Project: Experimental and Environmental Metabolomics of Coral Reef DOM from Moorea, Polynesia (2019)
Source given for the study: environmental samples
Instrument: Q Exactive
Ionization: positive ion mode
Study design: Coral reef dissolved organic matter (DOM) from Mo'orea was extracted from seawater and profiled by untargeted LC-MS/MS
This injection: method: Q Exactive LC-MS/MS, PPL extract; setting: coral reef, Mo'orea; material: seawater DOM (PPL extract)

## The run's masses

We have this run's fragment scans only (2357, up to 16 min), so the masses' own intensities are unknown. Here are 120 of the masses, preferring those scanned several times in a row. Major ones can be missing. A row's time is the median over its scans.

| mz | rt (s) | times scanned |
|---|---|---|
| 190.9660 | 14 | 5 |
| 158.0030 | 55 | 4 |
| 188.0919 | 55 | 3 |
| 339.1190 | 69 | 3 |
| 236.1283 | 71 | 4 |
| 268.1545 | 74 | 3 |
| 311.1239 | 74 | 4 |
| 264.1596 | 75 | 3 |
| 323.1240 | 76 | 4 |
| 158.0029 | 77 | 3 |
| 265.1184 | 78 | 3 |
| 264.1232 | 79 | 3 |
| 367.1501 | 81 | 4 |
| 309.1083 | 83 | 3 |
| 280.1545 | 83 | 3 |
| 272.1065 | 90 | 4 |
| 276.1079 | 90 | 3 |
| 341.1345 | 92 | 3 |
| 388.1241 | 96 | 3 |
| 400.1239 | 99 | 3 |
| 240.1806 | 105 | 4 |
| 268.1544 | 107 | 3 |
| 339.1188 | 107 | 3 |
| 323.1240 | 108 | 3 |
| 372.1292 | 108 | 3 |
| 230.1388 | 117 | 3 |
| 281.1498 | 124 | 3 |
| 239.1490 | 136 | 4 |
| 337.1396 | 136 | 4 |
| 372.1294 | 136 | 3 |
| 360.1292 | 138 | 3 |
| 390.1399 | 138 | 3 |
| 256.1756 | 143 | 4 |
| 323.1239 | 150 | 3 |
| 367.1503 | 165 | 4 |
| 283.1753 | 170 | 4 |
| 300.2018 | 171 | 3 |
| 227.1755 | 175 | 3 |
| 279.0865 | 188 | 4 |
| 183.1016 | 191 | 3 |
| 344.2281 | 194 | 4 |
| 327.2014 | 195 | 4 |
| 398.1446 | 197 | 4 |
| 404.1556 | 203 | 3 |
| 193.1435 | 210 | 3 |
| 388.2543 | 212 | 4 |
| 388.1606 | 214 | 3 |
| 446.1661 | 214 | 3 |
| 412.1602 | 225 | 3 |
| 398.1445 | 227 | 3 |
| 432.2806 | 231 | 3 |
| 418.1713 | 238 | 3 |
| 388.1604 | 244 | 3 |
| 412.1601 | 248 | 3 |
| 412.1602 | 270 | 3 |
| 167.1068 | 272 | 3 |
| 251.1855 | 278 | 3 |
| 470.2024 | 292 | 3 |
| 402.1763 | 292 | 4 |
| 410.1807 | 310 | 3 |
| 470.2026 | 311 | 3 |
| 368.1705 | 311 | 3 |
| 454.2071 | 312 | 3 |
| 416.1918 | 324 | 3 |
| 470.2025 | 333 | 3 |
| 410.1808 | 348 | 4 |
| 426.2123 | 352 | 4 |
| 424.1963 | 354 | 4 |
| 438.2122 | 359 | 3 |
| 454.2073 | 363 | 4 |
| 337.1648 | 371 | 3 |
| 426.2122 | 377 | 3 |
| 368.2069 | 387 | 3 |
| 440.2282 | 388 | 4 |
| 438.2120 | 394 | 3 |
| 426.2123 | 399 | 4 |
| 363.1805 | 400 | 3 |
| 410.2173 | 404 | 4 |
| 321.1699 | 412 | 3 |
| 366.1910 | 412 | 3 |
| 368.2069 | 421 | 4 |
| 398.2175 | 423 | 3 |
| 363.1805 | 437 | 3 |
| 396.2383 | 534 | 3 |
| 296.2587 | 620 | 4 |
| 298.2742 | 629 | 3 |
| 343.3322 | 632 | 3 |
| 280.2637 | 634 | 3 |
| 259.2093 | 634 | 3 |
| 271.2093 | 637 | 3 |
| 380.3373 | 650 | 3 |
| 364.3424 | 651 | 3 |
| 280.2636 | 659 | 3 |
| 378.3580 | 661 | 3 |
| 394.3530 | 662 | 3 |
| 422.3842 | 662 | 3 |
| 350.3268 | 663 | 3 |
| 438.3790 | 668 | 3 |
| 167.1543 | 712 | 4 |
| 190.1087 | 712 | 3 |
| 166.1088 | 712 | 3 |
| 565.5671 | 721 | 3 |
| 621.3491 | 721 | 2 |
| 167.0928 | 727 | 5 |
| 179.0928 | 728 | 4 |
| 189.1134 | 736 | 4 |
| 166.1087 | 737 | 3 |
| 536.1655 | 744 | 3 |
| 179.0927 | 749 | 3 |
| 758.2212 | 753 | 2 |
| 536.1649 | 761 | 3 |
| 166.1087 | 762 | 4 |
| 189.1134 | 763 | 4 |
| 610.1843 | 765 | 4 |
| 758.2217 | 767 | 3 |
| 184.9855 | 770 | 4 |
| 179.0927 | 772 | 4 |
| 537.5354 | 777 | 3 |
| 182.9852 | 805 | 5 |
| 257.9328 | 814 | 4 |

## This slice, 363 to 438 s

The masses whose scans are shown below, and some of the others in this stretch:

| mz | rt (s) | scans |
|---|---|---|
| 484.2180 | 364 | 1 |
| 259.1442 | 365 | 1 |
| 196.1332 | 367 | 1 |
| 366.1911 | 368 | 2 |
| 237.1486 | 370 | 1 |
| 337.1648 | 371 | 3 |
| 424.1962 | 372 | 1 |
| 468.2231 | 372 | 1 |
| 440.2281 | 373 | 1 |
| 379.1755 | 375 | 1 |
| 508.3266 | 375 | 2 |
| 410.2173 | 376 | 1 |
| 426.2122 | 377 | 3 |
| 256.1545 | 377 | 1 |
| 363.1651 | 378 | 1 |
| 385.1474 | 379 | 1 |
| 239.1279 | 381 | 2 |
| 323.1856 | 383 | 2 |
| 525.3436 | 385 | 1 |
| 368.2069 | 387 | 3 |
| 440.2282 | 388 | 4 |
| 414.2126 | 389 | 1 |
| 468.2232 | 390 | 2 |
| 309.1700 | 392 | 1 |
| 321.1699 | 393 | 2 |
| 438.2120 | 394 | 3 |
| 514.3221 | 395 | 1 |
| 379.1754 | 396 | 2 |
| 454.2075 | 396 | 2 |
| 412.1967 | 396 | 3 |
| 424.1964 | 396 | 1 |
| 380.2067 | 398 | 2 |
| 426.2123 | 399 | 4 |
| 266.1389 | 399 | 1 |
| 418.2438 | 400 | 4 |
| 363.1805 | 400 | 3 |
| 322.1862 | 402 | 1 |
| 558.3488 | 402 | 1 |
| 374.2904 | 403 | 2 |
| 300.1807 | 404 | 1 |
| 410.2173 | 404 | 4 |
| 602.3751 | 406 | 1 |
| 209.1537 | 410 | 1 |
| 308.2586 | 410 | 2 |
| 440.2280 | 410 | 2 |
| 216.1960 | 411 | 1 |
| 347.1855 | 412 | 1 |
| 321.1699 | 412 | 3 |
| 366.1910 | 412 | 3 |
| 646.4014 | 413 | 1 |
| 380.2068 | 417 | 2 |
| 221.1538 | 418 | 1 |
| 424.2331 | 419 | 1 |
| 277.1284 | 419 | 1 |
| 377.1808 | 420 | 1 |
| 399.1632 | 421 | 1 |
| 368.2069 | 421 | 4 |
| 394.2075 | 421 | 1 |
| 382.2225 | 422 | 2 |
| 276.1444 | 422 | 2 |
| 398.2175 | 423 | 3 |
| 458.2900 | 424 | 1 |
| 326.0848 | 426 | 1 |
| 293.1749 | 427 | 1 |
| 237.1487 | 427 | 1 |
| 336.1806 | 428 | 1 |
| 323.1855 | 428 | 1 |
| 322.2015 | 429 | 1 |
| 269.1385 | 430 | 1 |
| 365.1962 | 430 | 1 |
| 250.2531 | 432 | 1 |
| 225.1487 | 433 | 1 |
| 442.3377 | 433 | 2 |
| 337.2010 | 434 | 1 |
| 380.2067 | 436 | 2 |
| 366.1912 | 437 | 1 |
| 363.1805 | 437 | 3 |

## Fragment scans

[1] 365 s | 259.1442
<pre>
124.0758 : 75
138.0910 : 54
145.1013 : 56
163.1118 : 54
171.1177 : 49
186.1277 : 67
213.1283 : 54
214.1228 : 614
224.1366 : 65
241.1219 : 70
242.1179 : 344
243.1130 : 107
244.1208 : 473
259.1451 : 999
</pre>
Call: C15H19N2O2+; most likely C15H18N2O2 as [M+H]+. No structure assigned.
Peak assignments:
124.0758 C7H10NO+
138.0910 C8H12NO+
145.1013 C11H13+
163.1118 C11H15O+ (loss of C4H4N2O)
171.1177 C13H15+ (loss of C2H4N2O2)
186.1277 C13H16N+ (loss of C2H3NO2)
214.1228 C14H16NO+ (loss of CH3NO)
242.1179 C15H16NO2+ (loss of NH3)
243.1130 C14H15N2O2+ (loss of CH4)
244.1208 C14H16N2O2+•
259.1451 C15H19N2O2+ (precursor)

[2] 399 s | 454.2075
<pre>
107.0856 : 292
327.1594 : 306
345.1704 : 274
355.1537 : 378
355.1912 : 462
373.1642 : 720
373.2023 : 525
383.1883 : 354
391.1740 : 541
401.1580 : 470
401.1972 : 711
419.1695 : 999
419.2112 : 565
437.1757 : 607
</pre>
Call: C22H32NO9+; most likely C22H28O9 as [M+NH4]+. No structure assigned.
Peak assignments:
107.0856 C8H11+
327.1594 C20H23O4+
345.1704 C20H25O5+
355.1537 C21H23O5+
373.1642 C21H25O6+
419.1695 C22H27O8+ (loss of H2O + NH3)

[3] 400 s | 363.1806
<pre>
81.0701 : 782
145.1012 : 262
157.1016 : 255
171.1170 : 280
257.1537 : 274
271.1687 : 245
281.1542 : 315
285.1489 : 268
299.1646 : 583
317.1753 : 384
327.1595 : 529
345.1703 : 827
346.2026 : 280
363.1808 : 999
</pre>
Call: Ion formula C20H27O6+; adduct and structure open.
Peak assignments:
81.0701 C6H9+
145.1012 C11H13+
157.1016 C12H13+
171.1170 C13H15+
257.1537 C17H21O2+
271.1687 C18H23O2+ (loss of C2H4O4)
281.1542 C19H21O2+
285.1489 C18H21O3+ (loss of C2H6O3)
299.1646 C19H23O3+ (loss of CH2O2 + H2O)
317.1753 C19H25O4+ (loss of CH2O2)
327.1595 C20H23O4+ (loss of 2 H2O)
345.1703 C20H25O5+ (loss of H2O)
363.1808 C20H27O6+ (precursor)

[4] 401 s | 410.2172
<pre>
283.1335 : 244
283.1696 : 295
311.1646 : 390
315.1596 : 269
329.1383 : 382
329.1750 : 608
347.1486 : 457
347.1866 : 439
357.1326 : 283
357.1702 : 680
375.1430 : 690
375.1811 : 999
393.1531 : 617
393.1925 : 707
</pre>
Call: C21H32NO7+; most likely C21H28O7 as [M+NH4]+. No structure assigned.
Peak assignments:
283.1335 C18H19O3+
283.1696 C19H23O2+
311.1646 C20H23O3+
315.1596 C19H23O4+
329.1383 C19H21O5+
329.1750 C20H25O4+
347.1486 C19H23O6+
347.1866 C20H27O5+ (loss of CH5NO2)
357.1702 C21H25O5+ (loss of 2 H2O + NH3)
375.1811 C21H27O6+ (loss of H2O + NH3)
393.1925 C21H29O7+ (loss of NH3)

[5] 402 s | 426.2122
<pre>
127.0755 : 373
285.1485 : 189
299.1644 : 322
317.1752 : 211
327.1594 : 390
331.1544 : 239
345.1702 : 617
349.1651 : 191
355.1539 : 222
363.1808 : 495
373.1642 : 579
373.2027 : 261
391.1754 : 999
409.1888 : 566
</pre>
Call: C21H32NO8+; most likely C21H28O8 as [M+NH4]+. No structure assigned.
Peak assignments:
127.0755 C7H11O2+
285.1485 C18H21O3+
299.1644 C19H23O3+
317.1752 C19H25O4+
327.1594 C20H23O4+
331.1544 C19H23O5+
345.1702 C20H25O5+
349.1651 C19H25O6+ (loss of C2H7NO2)
355.1539 C21H23O5+
363.1808 C20H27O6+ (loss of CH5NO2)
373.1642 C21H25O6+ (loss of 2 H2O + NH3)
391.1754 C21H27O7+ (loss of H2O + NH3)

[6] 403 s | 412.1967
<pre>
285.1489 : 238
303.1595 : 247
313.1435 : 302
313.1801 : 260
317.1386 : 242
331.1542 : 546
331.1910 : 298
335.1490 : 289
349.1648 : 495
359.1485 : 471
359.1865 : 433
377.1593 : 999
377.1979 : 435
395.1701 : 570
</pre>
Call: C20H30NO8+; most likely C20H26O8 as [M+NH4]+. No structure assigned.
Peak assignments:
285.1489 C18H21O3+
303.1595 C18H23O4+
313.1435 C19H21O4+
317.1386 C18H21O5+
331.1542 C19H23O5+
335.1490 C18H23O6+ (loss of C2H7NO2)
349.1648 C19H25O6+ (loss of CH5NO2)
359.1485 C20H23O6+ (loss of 2 H2O + NH3)
377.1593 C20H25O7+ (loss of H2O + NH3)
395.1701 C20H27O8+ (loss of NH3)

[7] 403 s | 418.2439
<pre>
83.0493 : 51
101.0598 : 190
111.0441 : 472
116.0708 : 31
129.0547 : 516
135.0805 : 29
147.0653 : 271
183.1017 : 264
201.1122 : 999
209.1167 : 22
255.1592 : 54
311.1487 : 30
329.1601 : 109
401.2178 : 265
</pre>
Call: Ion formula C20H36NO8+; adduct and structure open.
Peak assignments:
83.0493 C5H7O+
101.0598 C5H9O2+
111.0441 C6H7O2+
129.0547 C6H9O3+
147.0653 C6H11O4+
183.1017 C10H15O3+
201.1122 C10H17O4+
255.1592 C14H23O4+
329.1601 C16H25O7+ (loss of C4H11NO)
401.2178 C20H33O8+ (loss of NH3)

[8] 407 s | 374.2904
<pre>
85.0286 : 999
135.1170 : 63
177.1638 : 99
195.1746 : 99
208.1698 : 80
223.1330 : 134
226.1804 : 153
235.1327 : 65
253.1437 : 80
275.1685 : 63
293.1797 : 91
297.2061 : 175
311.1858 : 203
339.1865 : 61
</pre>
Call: Lipid: CAR 13:0;O (C20H39NO5, [M+H]+).
Peak assignments:
85.0286 C4H5O2+
135.1170 C10H15+
177.1638 C13H21+
195.1746 C13H23O+
226.1804 C13H24NO2+
297.2061 C17H29O4+

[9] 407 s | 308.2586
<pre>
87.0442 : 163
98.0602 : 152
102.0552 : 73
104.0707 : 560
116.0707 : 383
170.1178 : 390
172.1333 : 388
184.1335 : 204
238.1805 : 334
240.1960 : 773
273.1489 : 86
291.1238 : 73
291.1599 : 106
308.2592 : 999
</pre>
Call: Ion formula probably C19H34NO2+.
Peak assignments:
87.0442 C4H7O2+
98.0602 C5H8NO+
102.0552 C4H8NO2+
104.0707 C4H10NO2+
116.0707 C5H10NO2+
170.1178 C9H16NO2+
172.1333 C9H18NO2+
184.1335 C10H18NO2+
238.1805 C14H24NO2+ (loss of C5H10)
240.1960 C14H26NO2+ (loss of C5H8)
308.2592 C19H34NO2+ (precursor)

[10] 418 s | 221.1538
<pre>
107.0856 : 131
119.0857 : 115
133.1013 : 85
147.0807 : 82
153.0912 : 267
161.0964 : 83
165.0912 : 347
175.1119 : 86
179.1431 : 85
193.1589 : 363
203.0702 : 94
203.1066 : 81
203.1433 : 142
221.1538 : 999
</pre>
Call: C14H21O2+; most likely C14H20O2 as [M+H]+. No structure assigned.
Peak assignments:
107.0856 C8H11+
119.0857 C9H11+
133.1013 C10H13+ (loss of C4H8O2)
147.0807 C10H11O+ (loss of C4H10O)
153.0912 C9H13O2+ (loss of C5H8)
161.0964 C11H13O+ (loss of C3H8O)
165.0912 C10H13O2+ (loss of C4H8)
175.1119 C12H15O+ (loss of C2H6O)
179.1431 C12H19O+ (loss of C2H2O)
193.1589 C13H21O+ (loss of CO)
203.1433 C14H19O+ (loss of H2O)
221.1538 C14H21O2+ (precursor)

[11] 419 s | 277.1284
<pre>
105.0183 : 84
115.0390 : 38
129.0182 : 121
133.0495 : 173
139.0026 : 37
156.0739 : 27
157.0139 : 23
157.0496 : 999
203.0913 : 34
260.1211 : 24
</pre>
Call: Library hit: Triethyl citrate; C12H20O7; [M+H]+; C(C)OC(=O)CC(O)(CC(=O)OCC)C(=O)OCC.
Peak assignments:
105.0183 C3H5O4+
115.0390 C5H7O3+
129.0182 C5H5O4+
133.0495 C5H9O4+
157.0496 C7H9O4+
203.0913 C9H15O5+ (loss of C3H6O2)

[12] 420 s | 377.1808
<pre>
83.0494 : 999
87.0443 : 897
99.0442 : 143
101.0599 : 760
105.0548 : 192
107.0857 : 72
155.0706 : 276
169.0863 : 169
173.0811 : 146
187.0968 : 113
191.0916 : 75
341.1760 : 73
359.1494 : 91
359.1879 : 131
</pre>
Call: C17H29O9+; most likely C17H28O9 as [M+H]+. No structure assigned.
Peak assignments:
83.0494 C5H7O+
87.0443 C4H7O2+
99.0442 C5H7O2+
101.0599 C5H9O2+
105.0548 C4H9O3+
107.0857 C8H11+
155.0706 C8H11O3+
169.0863 C9H13O3+
173.0811 C8H13O4+
187.0968 C9H15O4+
191.0916 C8H15O5+

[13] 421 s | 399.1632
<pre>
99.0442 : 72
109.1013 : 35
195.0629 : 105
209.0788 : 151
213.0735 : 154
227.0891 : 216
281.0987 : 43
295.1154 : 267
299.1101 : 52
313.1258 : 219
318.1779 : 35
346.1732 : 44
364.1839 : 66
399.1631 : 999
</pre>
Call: Appears at about the same time as scan 12, and together they fit one molecule, C17H28O9, as [M+H]+ there and [M+Na]+ here. So this ion is probably C17H28NaO9+.
Structure candidates for C17H28O9 [M+Na]+, most likely first:
0.10 COC(=O)CC(C)OC(=O)CC(C)OC(=O)CC(C)OC(=O)CC(C)O (in silico)
0.90 something else
Peak assignments:
99.0442 C5H7O2+
109.1013 C8H13+
195.0629 C8H12NaO4+
209.0788 C9H14NaO4+
213.0735 C8H14NaO5+
227.0891 C9H16NaO5+
295.1154 C13H20NaO6+
299.1101 C12H20NaO7+
313.1258 C13H22NaO7+ (loss of C4H6O2)
399.1631 C17H28NaO9+ (precursor)

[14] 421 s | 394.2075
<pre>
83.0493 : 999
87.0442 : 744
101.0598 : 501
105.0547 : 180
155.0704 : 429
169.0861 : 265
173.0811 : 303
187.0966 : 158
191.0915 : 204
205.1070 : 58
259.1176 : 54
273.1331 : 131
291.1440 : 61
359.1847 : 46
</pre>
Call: Elutes with scan 12, and together they fit one molecule, C17H28O9, as [M+H]+ there and [M+NH4]+ here. The ion is then C17H32NO9+.
Structure candidates for C17H28O9 [M+NH4]+, most likely first:
0.09 CCC(O)CC(=O)OC(C)CC(=O)OC(C)CC(=O)OC(C)CC(=O)O (in silico)
0.03 COC(=O)CC(C)OC(=O)CC(C)OC(=O)CC(C)OC(=O)CC(C)O (in silico)
0.88 something else
Peak assignments:
83.0493 C5H7O+
87.0442 C4H7O2+
101.0598 C5H9O2+
105.0547 C4H9O3+
155.0704 C8H11O3+
169.0861 C9H13O3+
173.0811 C8H13O4+
187.0966 C9H15O4+
191.0915 C8H15O5+
205.1070 C9H17O5+
259.1176 C12H19O6+
273.1331 C13H21O6+
291.1440 C13H23O7+

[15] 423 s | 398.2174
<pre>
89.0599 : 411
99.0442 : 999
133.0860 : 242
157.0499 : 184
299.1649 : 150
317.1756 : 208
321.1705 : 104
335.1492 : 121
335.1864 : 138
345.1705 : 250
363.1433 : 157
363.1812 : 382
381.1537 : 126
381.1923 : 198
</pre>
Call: C20H32NO7+; most likely C20H28O7 as [M+NH4]+. No structure assigned.
Peak assignments:
89.0599 C4H9O2+
99.0442 C5H7O2+
133.0860 C6H13O3+
157.0499 C7H9O4+
299.1649 C19H23O3+
317.1756 C19H25O4+
321.1705 C18H25O5+ (loss of C2H7NO2)
335.1492 C18H23O6+
335.1864 C19H27O5+ (loss of CH5NO2)
345.1705 C20H25O5+ (loss of 2 H2O + NH3)
363.1812 C20H27O6+ (loss of H2O + NH3)
381.1923 C20H29O7+ (loss of NH3)

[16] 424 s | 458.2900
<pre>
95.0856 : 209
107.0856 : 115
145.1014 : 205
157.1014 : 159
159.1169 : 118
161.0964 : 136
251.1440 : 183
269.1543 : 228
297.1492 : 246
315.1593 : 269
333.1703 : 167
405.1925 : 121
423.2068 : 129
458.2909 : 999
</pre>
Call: Ion formula C27H40NO5+; adduct and structure open.
Peak assignments:
95.0856 C7H11+
107.0856 C8H11+
145.1014 C11H13+
157.1014 C12H13+
159.1169 C12H15+
161.0964 C11H13O+
251.1440 C18H19O+
269.1543 C18H21O2+
297.1492 C19H21O3+
315.1593 C19H23O4+
333.1703 C19H25O5+
458.2909 C27H40NO5+ (precursor)

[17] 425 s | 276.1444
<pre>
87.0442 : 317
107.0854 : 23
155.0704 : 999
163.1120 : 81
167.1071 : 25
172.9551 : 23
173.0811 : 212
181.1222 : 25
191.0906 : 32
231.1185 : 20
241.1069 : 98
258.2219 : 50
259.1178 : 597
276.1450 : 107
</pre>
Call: Ion formula C12H22NO6+; adduct and structure open.
Peak assignments:
87.0442 C4H7O2+
155.0704 C8H11O3+
163.1120 C11H15O+
173.0811 C8H13O4+
241.1069 C12H17O5+ (loss of H2O + NH3)
259.1178 C12H19O6+ (loss of NH3)
276.1450 C12H22NO6+ (precursor)

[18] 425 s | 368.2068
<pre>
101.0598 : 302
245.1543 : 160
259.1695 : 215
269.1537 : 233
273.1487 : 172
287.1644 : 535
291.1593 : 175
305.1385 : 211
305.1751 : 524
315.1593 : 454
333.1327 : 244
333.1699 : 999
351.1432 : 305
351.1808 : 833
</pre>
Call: C19H30NO6+; most likely C19H26O6 as [M+NH4]+. No structure assigned.
Peak assignments:
101.0598 C5H9O2+
245.1543 C16H21O2+
259.1695 C17H23O2+
269.1537 C18H21O2+
273.1487 C17H21O3+
287.1644 C18H23O3+
291.1593 C17H23O4+ (loss of C2H7NO2)
305.1385 C17H21O5+
305.1751 C18H25O4+ (loss of CH5NO2)
315.1593 C19H23O4+ (loss of 2 H2O + NH3)
333.1699 C19H25O5+ (loss of H2O + NH3)
351.1808 C19H27O6+ (loss of NH3)

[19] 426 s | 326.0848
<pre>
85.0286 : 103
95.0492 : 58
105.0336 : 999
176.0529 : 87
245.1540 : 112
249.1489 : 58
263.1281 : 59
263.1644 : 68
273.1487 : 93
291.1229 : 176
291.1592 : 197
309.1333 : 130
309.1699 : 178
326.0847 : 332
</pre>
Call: Low-mass fragments fit 95.0492 C6H7O+, 85.0286 C4H5O2+. Formula candidates: C18H16NO3S+ 0.29. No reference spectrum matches.

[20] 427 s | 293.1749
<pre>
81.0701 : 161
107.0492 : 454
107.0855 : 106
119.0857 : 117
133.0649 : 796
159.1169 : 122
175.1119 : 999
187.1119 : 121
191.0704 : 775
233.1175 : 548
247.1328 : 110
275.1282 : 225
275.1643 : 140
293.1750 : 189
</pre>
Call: Ion formula C17H25O4+; adduct and structure open.
Peak assignments:
81.0701 C6H9+
107.0492 C7H7O+
107.0855 C8H11+
119.0857 C9H11+
133.0649 C9H9O+
159.1169 C12H15+
175.1119 C12H15O+
187.1119 C13H15O+
191.0704 C11H11O3+
233.1175 C14H17O3+ (loss of C3H8O)
247.1328 C15H19O3+ (loss of C2H6O)
275.1643 C17H23O3+ (loss of H2O)
293.1750 C17H25O4+ (precursor)

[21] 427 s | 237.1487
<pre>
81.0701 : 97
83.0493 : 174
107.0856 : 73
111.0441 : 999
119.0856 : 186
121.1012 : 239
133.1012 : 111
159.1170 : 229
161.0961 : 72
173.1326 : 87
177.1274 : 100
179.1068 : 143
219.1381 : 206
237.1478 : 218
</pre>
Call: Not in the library, but it fragments like 7-methylidene-10-oxo-4-propan-2-ylundec-5-enoic acid (C=C(C=CC(CCC(=O)O)C(C)C)CCC(C)=O) offset by -16.0313 = -CH4. (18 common, 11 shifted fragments) That gives C14H20O3 ([M+H]+). The scaffold is a hypothesis.
Peak assignments:
81.0701 C6H9+
107.0856 C8H11+
111.0441 C6H7O2+
119.0856 C9H11+
121.1012 C9H13+
133.1012 C10H13+
159.1170 C12H15+ (loss of C2H6O3)
161.0961 C11H13O+ (loss of C3H8O2)
173.1326 C13H17+ (loss of CH2O2 + H2O)
177.1274 C12H17O+ (loss of C2H4O2)
179.1068 C11H15O2+ (loss of C3H6O)
219.1381 C14H19O2+ (loss of H2O)
237.1478 C14H21O3+ (precursor)

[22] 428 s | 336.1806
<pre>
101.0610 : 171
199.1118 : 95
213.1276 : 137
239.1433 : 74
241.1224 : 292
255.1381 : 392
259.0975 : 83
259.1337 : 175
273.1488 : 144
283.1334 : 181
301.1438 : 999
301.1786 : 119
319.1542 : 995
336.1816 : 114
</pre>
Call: C18H26NO5+; most likely C18H22O5 as [M+NH4]+. No structure assigned.
Peak assignments:
199.1118 C14H15O+
213.1276 C15H17O+
239.1433 C17H19O+
241.1224 C16H17O2+
255.1381 C17H19O2+
259.0975 C15H15O4+
259.1337 C16H19O3+ (loss of C2H7NO2)
273.1488 C17H21O3+ (loss of CH5NO2)
283.1334 C18H19O3+ (loss of 2 H2O + NH3)
301.1438 C18H21O4+ (loss of H2O + NH3)
319.1542 C18H23O5+ (loss of NH3)
336.1816 C18H26NO5+ (precursor)

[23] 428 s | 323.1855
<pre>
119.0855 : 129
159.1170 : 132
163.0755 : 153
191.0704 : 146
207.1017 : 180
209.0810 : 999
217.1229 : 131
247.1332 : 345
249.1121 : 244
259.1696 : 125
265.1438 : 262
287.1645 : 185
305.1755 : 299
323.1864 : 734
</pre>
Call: Ion formula C18H27O5+; adduct and structure open.
Peak assignments:
119.0855 C9H11+
159.1170 C12H15+
163.0755 C10H11O2+
191.0704 C11H11O3+
207.1017 C12H15O3+
209.0810 C11H13O4+
217.1229 C14H17O2+
247.1332 C15H19O3+ (loss of C3H8O2)
249.1121 C14H17O4+ (loss of C4H10O)
259.1696 C17H23O2+ (loss of CH2O2 + H2O)
265.1438 C15H21O4+ (loss of C3H6O)
287.1645 C18H23O3+ (loss of 2 H2O)
305.1755 C18H25O4+ (loss of H2O)
323.1864 C18H27O5+ (precursor)

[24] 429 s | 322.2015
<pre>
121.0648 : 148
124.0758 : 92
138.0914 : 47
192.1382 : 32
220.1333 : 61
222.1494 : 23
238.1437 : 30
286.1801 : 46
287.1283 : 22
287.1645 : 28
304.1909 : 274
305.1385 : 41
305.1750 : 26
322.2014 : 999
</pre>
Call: Ion formula C18H28NO4+; adduct and structure open.
Peak assignments:
121.0648 C8H9O+
124.0758 C7H10NO+
138.0914 C8H12NO+
192.1382 C12H18NO+
220.1333 C13H18NO2+
222.1494 C13H20NO2+
238.1437 C13H20NO3+ (loss of C5H8O)
286.1801 C18H24NO2+ (loss of 2 H2O)
287.1645 C18H23O3+ (loss of H2O + NH3)
304.1909 C18H26NO3+ (loss of H2O)
305.1750 C18H25O4+ (loss of NH3)
322.2014 C18H28NO4+ (precursor)

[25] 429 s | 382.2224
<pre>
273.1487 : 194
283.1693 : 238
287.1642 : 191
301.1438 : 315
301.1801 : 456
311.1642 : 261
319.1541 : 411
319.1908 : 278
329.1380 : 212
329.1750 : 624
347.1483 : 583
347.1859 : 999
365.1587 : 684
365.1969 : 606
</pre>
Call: C20H32NO6+; most likely C20H28O6 as [M+NH4]+. No structure assigned.
Peak assignments:
273.1487 C17H21O3+
283.1693 C19H23O2+
287.1642 C18H23O3+
301.1438 C18H21O4+
301.1801 C19H25O3+
311.1642 C20H23O3+
319.1541 C18H23O5+
319.1908 C19H27O4+ (loss of CH5NO2)
329.1750 C20H25O4+ (loss of 2 H2O + NH3)
347.1859 C20H27O5+ (loss of H2O + NH3)
365.1969 C20H29O6+ (loss of NH3)

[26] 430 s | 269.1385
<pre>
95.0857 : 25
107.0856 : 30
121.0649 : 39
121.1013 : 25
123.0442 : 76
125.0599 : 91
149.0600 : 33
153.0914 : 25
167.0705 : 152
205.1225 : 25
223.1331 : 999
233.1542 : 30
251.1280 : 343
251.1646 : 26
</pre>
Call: C14H21O5+; most likely C14H20O5 as [M+H]+. No structure assigned.
Peak assignments:
123.0442 C7H7O2+
125.0599 C7H9O2+
167.0705 C9H11O3+
223.1331 C13H19O3+ (loss of CH2O2)
251.1280 C14H19O4+ (loss of H2O)

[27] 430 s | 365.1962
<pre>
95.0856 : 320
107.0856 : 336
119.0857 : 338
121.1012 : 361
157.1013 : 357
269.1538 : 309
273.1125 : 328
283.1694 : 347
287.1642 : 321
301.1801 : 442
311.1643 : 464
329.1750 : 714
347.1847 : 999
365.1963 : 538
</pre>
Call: Ion formula C20H29O6+; adduct and structure open.
Peak assignments:
95.0856 C7H11+
107.0856 C8H11+
119.0857 C9H11+
121.1012 C9H13+
157.1013 C12H13+
269.1538 C18H21O2+
283.1694 C19H23O2+
287.1642 C18H23O3+ (loss of C2H6O3)
301.1801 C19H25O3+ (loss of CH2O2 + H2O)
311.1643 C20H23O3+ (loss of 3 H2O)
329.1750 C20H25O4+ (loss of 2 H2O)
347.1847 C20H27O5+ (loss of H2O)
365.1963 C20H29O6+ (precursor)

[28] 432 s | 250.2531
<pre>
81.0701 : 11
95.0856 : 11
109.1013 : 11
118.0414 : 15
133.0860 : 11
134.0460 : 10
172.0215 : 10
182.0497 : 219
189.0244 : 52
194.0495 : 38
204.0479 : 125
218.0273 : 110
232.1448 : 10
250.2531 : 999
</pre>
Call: Ion formula probably C17H32N+. This scan alone may not settle the call.

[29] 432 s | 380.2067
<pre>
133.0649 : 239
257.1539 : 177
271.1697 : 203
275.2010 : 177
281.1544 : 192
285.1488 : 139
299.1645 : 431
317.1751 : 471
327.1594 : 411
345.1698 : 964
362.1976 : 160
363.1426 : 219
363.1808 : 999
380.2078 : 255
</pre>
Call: Ion formula C20H30NO6+; adduct and structure open.
Peak assignments:
133.0649 C9H9O+
257.1539 C17H21O2+
271.1697 C18H23O2+
275.2010 C18H27O2+
281.1544 C19H21O2+
285.1488 C18H21O3+
299.1645 C19H23O3+
317.1751 C19H25O4+ (loss of CH5NO2)
327.1594 C20H23O4+ (loss of 2 H2O + NH3)
345.1698 C20H25O5+ (loss of H2O + NH3)
362.1976 C20H28NO5+ (loss of H2O)
363.1808 C20H27O6+ (loss of NH3)
380.2078 C20H30NO6+ (precursor)

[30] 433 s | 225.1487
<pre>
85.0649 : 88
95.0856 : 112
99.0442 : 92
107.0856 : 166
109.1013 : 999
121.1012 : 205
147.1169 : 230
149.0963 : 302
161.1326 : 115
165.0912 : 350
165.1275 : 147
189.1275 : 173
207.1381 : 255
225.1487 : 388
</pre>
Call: C13H21O3+; most likely C13H20O3 as [M+H]+. No structure assigned.
Peak assignments:
85.0649 C5H9O+
95.0856 C7H11+
99.0442 C5H7O2+
107.0856 C8H11+
109.1013 C8H13+
121.1012 C9H13+
147.1169 C11H15+ (loss of C2H6O3)
149.0963 C10H13O+ (loss of C3H8O2)
161.1326 C12H17+ (loss of CH2O2 + H2O)
165.0912 C10H13O2+ (loss of C3H8O)
165.1275 C11H17O+ (loss of C2H4O2)
189.1275 C13H17O+ (loss of 2 H2O)
207.1381 C13H19O2+ (loss of H2O)
225.1487 C13H21O3+ (precursor)

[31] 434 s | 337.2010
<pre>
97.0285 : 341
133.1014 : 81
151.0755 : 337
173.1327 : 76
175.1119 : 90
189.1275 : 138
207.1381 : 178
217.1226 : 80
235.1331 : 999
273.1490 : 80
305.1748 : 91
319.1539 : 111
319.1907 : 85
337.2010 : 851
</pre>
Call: Ion formula C19H29O5+; adduct and structure open.
Peak assignments:
97.0285 C5H5O2+
133.1014 C10H13+
151.0755 C9H11O2+
173.1327 C13H17+
175.1119 C12H15O+
189.1275 C13H17O+
207.1381 C13H19O2+
217.1226 C14H17O2+
235.1331 C14H19O3+
273.1490 C17H21O3+
305.1748 C18H25O4+ (loss of CH4O)
319.1907 C19H27O4+ (loss of H2O)
337.2010 C19H29O5+ (precursor)

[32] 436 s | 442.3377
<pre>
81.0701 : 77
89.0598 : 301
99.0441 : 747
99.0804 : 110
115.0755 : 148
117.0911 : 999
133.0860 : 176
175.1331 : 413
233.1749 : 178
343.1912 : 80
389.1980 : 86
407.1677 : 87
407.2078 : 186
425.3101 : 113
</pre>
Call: [M+NH4]+ of C21H44O8; a weak lead is PPG (7), CC(O)COC(C)COC(C)COC(C)COC(C)COC(C)COC(C)CO or something close to it.
Peak assignments:
81.0701 C6H9+
89.0598 C4H9O2+
99.0441 C5H7O2+
99.0804 C6H11O+
115.0755 C6H11O2+
117.0911 C6H13O2+
133.0860 C6H13O3+
175.1331 C9H19O3+
233.1749 C12H25O4+
425.3101 C21H45O8+ (loss of NH3)

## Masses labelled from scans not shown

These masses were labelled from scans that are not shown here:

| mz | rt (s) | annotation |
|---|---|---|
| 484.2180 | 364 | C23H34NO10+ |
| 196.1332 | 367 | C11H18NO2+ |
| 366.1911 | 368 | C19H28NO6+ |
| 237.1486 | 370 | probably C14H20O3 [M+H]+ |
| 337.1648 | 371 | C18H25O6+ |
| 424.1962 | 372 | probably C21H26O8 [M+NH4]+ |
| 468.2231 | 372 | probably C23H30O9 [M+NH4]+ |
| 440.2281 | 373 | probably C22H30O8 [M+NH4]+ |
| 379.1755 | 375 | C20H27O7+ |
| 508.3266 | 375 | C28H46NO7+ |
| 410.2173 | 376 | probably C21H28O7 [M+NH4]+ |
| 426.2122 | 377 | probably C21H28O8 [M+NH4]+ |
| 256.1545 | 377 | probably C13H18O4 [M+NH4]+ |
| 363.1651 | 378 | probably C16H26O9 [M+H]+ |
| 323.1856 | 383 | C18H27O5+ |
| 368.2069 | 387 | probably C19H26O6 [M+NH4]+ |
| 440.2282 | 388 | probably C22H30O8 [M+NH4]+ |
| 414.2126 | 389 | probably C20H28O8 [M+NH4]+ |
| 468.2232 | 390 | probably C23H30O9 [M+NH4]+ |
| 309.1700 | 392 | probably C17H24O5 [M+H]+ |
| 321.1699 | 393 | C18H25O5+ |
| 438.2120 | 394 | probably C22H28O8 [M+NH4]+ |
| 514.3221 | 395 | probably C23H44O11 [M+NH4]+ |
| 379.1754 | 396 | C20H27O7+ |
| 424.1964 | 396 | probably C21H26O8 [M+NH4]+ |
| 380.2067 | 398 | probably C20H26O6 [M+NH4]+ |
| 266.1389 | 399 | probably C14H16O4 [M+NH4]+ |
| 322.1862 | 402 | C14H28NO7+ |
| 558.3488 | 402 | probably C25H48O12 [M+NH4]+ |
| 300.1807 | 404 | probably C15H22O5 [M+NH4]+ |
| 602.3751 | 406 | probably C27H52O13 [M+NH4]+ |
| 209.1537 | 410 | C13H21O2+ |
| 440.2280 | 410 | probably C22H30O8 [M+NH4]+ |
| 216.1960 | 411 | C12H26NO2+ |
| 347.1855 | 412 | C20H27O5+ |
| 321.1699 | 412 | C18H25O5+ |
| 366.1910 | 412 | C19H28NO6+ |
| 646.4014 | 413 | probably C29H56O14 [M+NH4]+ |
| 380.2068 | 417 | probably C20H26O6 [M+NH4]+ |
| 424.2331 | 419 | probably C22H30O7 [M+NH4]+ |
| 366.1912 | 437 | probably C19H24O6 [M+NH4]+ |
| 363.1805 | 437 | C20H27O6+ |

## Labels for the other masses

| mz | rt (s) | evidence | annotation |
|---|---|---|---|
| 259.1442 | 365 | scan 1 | probably C15H18N2O2 [M+H]+ |
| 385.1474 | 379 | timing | probably [M+Na]+ of the molecule that gives 363.1651 (C16H26O9) |
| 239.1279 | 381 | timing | probably [M+H]+ of the molecule that gives 256.1545 (C13H18O4) |
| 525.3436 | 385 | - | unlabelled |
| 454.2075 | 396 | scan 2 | probably C22H28O9 [M+NH4]+ |
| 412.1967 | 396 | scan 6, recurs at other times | probably C20H26O8 [M+NH4]+ (perhaps background, or a peak's tail) |
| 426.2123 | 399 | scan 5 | probably C21H28O8 [M+NH4]+ |
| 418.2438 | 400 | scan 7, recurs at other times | C20H36NO8+ (perhaps background, or a peak's tail) |
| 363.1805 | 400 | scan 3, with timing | probably [M+H]+ of the molecule that gives 380.2067 (C20H26O6) |
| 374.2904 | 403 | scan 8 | CAR 13:0;O, C20H39NO5 [M+H]+ |
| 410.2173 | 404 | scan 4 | probably C21H28O7 [M+NH4]+ |
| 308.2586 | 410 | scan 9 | tentatively C19H34NO2+ |
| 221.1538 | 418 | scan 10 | probably C14H20O2 [M+H]+ |
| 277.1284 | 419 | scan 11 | putatively Triethyl citrate, C12H20O7 [M+H]+, usually a lab contaminant |
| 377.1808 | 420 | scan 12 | probably C17H28O9 [M+H]+ |
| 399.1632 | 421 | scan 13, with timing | probably [M+Na]+ of the molecule that gives 377.1808 (C17H28O9) |
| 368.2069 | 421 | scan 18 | probably C19H26O6 [M+NH4]+ |
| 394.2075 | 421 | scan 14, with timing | probably [M+NH4]+ of the molecule that gives 377.1808 (C17H28O9) |
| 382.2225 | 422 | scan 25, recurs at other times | probably C20H28O6 [M+NH4]+ (perhaps background, or a peak's tail) |
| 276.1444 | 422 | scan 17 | C12H22NO6+ |
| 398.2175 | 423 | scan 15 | probably C20H28O7 [M+NH4]+ |
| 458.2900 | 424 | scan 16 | C27H40NO5+ |
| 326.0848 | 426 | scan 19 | unlabelled |
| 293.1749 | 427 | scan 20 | C17H25O4+ |
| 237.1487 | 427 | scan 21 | probably C14H20O3 [M+H]+ |
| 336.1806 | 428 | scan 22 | probably C18H22O5 [M+NH4]+ |
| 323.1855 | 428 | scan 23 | C18H27O5+ |
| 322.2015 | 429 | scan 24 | C18H28NO4+ |
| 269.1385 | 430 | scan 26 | probably C14H20O5 [M+H]+ |
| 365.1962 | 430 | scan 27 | C20H29O6+ |
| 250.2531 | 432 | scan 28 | tentatively C17H32N+ |
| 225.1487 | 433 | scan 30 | probably C13H20O3 [M+H]+ |
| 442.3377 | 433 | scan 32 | tentatively PPG (7) or an isomer, C21H44O8 [M+NH4]+, usually a lab contaminant |
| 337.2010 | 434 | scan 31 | C19H29O5+ |
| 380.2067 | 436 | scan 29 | C20H30NO6+ |

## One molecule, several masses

- At 377 s, 2 masses probably come from one molecule, C13H18O4: 256.1545 [M+NH4]+ and 239.1279 [M+H]+.
- At 378 s, 2 masses probably come from one molecule, C16H26O9: 363.1651 [M+H]+ and 385.1474 [M+Na]+.
- At 398 s, 2 masses probably come from one molecule, C20H26O6: 380.2067 [M+NH4]+ and 363.1805 [M+H]+.
- At 420 s, 3 masses probably come from one molecule, C17H28O9: 377.1808 [M+H]+, 399.1632 [M+Na]+ and 394.2075 [M+NH4]+.